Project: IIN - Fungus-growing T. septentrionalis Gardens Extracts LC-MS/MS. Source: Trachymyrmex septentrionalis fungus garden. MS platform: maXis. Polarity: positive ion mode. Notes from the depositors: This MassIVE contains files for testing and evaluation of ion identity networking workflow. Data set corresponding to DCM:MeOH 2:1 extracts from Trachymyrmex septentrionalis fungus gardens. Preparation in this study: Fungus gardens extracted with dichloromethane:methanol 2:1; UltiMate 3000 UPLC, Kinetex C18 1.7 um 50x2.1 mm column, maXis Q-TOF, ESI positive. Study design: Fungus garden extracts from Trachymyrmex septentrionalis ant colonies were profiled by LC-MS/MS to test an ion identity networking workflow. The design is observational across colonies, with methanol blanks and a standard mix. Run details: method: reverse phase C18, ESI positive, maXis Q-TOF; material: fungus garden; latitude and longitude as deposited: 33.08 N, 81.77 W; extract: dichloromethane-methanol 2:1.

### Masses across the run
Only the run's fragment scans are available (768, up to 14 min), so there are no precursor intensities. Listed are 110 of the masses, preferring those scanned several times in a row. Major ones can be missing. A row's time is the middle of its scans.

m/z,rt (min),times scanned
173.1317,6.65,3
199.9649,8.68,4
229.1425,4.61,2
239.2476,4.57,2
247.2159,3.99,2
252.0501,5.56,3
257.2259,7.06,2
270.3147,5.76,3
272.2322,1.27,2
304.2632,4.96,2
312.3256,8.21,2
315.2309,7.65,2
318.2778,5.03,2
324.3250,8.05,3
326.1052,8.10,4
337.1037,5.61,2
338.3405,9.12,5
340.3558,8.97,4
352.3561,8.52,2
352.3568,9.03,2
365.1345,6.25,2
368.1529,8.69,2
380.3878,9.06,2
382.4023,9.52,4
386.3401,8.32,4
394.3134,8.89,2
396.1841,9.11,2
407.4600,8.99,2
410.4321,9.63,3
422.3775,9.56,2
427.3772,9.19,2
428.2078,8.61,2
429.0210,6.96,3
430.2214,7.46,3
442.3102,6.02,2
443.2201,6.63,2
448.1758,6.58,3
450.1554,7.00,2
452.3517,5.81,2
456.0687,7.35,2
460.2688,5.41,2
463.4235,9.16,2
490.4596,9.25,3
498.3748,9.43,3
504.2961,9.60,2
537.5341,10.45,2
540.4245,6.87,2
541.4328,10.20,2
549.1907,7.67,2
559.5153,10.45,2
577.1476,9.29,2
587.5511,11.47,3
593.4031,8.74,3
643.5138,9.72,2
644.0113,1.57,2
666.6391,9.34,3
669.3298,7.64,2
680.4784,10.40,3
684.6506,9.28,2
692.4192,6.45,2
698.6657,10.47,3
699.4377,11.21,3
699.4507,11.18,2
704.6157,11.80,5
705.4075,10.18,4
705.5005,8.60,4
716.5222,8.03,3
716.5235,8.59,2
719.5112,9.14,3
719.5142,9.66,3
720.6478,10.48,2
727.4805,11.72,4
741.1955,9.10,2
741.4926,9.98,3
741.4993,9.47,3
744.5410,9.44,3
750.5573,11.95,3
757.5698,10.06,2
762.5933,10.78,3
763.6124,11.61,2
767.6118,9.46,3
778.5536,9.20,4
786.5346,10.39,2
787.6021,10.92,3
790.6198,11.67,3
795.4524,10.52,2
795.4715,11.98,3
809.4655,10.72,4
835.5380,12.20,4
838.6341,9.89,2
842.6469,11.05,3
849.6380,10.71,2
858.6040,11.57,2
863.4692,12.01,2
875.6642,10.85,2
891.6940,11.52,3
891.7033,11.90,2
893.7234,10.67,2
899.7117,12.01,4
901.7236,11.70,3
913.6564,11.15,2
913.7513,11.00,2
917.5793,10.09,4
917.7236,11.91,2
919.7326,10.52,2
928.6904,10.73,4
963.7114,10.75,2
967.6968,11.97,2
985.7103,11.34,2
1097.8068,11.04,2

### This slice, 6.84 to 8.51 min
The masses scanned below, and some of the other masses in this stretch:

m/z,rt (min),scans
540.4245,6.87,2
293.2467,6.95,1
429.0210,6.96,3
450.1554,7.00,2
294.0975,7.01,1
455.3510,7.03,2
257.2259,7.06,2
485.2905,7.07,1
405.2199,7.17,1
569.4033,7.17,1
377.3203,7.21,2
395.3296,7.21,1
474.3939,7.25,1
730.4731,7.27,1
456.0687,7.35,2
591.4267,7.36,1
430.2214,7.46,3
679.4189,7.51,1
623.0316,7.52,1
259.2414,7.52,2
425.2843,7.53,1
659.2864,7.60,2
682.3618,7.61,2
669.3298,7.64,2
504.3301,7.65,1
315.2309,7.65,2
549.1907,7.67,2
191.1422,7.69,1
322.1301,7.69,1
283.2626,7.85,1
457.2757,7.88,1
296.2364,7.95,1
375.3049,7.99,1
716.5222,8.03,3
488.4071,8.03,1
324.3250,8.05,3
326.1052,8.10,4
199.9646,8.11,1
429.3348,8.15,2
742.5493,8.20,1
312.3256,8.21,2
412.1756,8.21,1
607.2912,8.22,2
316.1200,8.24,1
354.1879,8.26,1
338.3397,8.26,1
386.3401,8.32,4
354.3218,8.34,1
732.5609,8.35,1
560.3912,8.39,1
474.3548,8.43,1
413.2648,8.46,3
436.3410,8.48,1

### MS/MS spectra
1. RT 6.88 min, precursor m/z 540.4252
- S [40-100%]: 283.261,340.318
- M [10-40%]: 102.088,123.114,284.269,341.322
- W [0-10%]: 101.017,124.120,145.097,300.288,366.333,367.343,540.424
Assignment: C31H58NO6+; most likely C31H57NO6 as [M+H]+. No structure assigned. Likely class: Fatty Acyls.
Peak formulas, by exact mass: 283.261 C18H35O2+ | 340.318 C21H42NO2+ | 366.333 C23H44NO2+ | 540.424 C31H58NO6+ (precursor)
Ranked candidates for C31H57NO6 [M+H]+: CCCCCCCCCCCCCCCC(=O)OCCN1C(C)(C)CC(OC(=O)CCC(=O)O)CC1(C)C (in silico): 0.23 | not listed: 0.77

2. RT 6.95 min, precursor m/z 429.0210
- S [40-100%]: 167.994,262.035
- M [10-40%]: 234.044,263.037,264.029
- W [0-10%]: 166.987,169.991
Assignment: Tentative formulas, best first: C10H15N4O11P2+, score 0.21.

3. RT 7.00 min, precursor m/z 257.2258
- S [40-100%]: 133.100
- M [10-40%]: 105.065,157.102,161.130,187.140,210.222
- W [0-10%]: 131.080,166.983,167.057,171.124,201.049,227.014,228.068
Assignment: Tentative formulas, best first: C19H29+, score 0.27. Low-mass fragments fit 157.102 C12H13+.

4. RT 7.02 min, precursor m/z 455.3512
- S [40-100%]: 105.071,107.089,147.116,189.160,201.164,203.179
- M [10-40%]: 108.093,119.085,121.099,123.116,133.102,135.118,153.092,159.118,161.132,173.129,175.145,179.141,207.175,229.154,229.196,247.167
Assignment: Composition C30H47O3+; not identified further. Likely class: Prenol lipids.
Peak formulas, by exact mass: 105.071 C8H9+ | 119.085 C9H11+ | 123.116 C9H15+ | 133.102 C10H13+ | 135.118 C10H15+ | 147.116 C11H15+ | 153.092 C9H13O2+ | 159.118 C12H15+ | 161.132 C12H17+ | 201.164 C15H21+ | 203.179 C15H23+ | 207.175 C14H23O+ | 229.196 C17H25+ | 247.167 C16H23O2+

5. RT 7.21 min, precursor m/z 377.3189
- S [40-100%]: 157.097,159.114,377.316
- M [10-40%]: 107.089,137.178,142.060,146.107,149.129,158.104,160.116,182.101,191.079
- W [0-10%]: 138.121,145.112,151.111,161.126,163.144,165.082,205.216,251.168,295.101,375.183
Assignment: Low-mass fragments fit 142.060 C5H8N3O2+.

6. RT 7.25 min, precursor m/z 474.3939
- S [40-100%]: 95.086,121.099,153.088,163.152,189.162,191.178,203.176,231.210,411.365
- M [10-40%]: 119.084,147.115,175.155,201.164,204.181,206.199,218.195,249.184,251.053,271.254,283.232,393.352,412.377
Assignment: Composition C30H52NO3+; not identified further. Some main peaks are unassigned, so the spectrum may be mixed.

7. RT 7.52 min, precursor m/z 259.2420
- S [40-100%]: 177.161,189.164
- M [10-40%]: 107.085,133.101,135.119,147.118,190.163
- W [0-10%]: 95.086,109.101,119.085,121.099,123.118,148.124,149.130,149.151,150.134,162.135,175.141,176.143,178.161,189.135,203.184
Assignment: Composition C19H31+; not identified further. This scan alone may not settle the call.
Peak formulas, by exact mass: 95.086 C7H11+ | 107.085 C8H11+ | 109.101 C8H13+ | 119.085 C9H11+ | 123.118 C9H15+ | 133.101 C10H13+ | 147.118 C11H15+ | 189.164 C14H21+
Ranked candidates: 5alpha-Androstan-3beta-ol, CC12CCCC1C1CCC3CC(O)CCC3(C)C1CC2 as [M+H-H2O]+: 0.08 | CCCC=CC=C(C)C=CC1=C(C)CCCC1(C)C as [M+H]+: 0.05 | not listed: 0.87

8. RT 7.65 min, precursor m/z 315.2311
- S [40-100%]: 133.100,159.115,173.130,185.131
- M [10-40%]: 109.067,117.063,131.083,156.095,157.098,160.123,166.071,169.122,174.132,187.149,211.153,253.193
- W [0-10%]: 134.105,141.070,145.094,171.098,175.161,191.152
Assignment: C21H31O2+; most likely C21H30O2 as [M+H]+. No structure assigned. Some main peaks are unassigned, so the spectrum may be mixed.

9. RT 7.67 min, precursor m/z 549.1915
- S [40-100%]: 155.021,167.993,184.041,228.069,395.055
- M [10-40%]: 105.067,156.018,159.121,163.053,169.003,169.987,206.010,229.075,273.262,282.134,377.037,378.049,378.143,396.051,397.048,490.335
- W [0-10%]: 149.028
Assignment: C27H37N2O4S3+; most likely C27H36N2O4S3 as [M+H]+. No structure assigned.
Peak formulas, by exact mass: 167.993 C7H6NS2+ | 184.041 C8H10NO2S+ | 206.010 C10H8NS2+ | 228.069 C10H14NO3S+ | 282.134 C15H24NS2+ | 395.055 C17H19N2O3S3+

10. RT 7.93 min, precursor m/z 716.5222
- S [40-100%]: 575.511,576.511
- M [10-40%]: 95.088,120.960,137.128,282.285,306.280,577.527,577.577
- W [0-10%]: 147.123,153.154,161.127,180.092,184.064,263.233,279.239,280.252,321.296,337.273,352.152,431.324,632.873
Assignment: Composition C39H75NO8P+; not identified further.

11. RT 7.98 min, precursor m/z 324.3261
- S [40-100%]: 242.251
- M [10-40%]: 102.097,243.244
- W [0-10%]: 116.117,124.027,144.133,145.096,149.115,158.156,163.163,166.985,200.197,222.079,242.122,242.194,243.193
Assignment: Composition C21H42NO+; not identified further. This scan alone may not settle the call. Some main peaks are unassigned, so the spectrum may be mixed.

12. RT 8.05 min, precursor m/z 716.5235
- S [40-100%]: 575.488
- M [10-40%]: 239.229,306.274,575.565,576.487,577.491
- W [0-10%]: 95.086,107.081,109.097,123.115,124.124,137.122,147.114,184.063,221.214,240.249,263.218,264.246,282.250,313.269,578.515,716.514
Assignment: Tentative composition C39H75NO8P+.

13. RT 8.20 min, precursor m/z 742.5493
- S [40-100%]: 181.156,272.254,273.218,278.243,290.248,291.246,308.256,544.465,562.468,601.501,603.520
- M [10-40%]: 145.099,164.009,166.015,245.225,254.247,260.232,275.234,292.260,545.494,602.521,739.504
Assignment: Unassigned.

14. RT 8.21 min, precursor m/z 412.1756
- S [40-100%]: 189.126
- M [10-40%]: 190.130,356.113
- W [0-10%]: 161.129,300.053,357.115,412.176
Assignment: Reads as metal adduct ion.

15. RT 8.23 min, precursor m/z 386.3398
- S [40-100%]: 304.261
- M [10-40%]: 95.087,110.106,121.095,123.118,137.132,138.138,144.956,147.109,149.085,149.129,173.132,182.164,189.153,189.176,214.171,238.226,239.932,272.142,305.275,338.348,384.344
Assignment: Tentative formulas, best first: C26H44NO+, score 0.32. Low-mass fragments fit 173.132 C13H17+, 123.118 C9H15+, 95.087 C7H11+.

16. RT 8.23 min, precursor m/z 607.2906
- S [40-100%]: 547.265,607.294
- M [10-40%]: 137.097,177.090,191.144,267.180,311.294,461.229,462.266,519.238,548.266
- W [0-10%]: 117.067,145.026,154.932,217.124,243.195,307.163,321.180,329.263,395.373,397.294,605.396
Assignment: Losses from the precursor: C6H10O4 to 461.229. Low-mass fragments fit 137.097 C9H13O+.

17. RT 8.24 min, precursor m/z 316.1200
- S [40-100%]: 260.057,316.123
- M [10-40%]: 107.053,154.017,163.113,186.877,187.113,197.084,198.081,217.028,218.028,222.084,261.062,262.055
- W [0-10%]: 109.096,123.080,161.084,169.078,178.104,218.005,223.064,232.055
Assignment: Tentatively Bumetrizole, Cc1cc(-n2nc3ccc(Cl)cc3n2)c(O)c(C(C)(C)C)c1 (C17H18ClN3O, [M+H]+). Likely class: Azoles.
Peak formulas, by exact mass: 123.080 C8H11O+ | 154.017 C6H5ClN3+ | 161.084 C7H14ClN2+ | 169.078 C10H14Cl+ | 187.113 C13H15O+ | 197.084 C10H14ClN2+ | 223.064 C11H12ClN2O+ | 260.057 C13H11ClN3O+ | 316.123 C17H19ClN3O+ (precursor)
Ranked candidates for C17H18ClN3O [M+H]+: Bumetrizole, Cc1cc(-n2nc3ccc(Cl)cc3n2)c(O)c(C(C)(C)C)c1: 0.62 | not listed: 0.38

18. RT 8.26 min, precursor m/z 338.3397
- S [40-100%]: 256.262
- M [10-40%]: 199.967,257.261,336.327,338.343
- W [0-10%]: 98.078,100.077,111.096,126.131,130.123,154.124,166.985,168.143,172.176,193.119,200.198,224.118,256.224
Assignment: [M+H]+ of C22H43NO; probably N-cyclohexylhexadecanamide, CCCCCCCCCCCCCCCC(=O)NC1CCCCC1 or a near isomer. Likely class: Fatty Acyls. This scan alone may not settle the call.
Peak formulas, by exact mass: 256.262 C16H34NO+ | 338.343 C22H44NO+ (precursor)

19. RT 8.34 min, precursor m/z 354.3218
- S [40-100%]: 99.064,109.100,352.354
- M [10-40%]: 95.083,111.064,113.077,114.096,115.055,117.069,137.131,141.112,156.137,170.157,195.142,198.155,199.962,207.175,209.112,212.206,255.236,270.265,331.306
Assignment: Low-mass fragments fit 115.055 C9H7+.

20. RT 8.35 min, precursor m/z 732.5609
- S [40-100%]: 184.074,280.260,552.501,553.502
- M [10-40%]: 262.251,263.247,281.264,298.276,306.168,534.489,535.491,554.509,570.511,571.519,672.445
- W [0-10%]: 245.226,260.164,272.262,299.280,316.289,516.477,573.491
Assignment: Losses from the precursor: C6H10O5 to 570.511, C6H12O6 to 552.501.

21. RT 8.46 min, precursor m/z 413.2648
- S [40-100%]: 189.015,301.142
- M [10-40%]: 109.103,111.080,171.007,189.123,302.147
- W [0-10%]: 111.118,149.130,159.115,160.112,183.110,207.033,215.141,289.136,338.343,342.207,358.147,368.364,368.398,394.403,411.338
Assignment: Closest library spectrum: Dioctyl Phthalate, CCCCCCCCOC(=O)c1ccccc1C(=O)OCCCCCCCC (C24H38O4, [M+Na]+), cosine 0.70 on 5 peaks; too weak to name it. Tentative formulas, best first: C24H38NaO4+, score 0.23. Low-mass fragments fit 160.112 C11H14N+.

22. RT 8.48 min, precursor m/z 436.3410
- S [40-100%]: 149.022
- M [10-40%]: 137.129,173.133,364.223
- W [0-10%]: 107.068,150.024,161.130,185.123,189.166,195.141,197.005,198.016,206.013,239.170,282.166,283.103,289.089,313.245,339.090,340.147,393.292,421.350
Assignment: Tentative composition C26H46NO4+. Likely class: Benzene and substituted derivatives.
Peak formulas, by exact mass: 149.022 C8H5O3+ | 173.133 C13H17+

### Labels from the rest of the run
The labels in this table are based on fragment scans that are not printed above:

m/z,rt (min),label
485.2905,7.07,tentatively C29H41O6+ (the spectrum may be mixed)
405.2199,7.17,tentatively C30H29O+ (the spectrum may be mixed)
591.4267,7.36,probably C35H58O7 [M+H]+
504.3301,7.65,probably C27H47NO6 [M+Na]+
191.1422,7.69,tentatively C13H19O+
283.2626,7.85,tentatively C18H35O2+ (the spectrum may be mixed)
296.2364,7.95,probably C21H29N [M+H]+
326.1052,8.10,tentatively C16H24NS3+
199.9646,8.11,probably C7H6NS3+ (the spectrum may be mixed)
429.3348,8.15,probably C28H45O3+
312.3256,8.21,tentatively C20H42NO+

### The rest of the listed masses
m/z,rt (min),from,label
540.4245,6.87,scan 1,probably C31H57NO6 [M+H]+
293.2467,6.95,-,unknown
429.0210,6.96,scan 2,unknown
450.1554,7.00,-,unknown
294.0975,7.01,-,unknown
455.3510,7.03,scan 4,C30H47O3+
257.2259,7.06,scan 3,unknown
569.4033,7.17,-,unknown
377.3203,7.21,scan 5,unknown
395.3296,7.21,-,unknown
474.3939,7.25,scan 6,probably C30H52NO3+ (the spectrum may be mixed)
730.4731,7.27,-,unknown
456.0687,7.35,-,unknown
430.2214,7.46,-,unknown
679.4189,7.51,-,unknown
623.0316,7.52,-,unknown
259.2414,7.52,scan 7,probably C19H31+
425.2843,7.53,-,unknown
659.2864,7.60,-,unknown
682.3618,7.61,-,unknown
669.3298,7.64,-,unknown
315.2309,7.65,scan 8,probably C21H30O2 [M+H]+ (the spectrum may be mixed)
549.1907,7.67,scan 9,probably C27H36N2O4S3 [M+H]+
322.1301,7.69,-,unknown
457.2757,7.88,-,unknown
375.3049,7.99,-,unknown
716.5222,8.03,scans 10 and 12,probably C39H75NO8P+
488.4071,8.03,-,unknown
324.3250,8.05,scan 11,probably C21H42NO+ (the spectrum may be mixed)
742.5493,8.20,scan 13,unknown
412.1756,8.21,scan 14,probably a metal adduct ion
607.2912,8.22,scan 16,unknown
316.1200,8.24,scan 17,"tentatively Bumetrizole, C17H18ClN3O [M+H]+, usually a lab contaminant"
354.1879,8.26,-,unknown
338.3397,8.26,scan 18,"likely N-cyclohexylhexadecanamide or an isomer, C22H43NO [M+H]+, usually a lab contaminant"
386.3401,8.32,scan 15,unknown
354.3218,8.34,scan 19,unknown
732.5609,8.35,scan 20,unknown
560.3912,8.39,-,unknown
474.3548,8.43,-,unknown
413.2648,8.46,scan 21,unknown
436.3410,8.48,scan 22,tentatively C26H46NO4+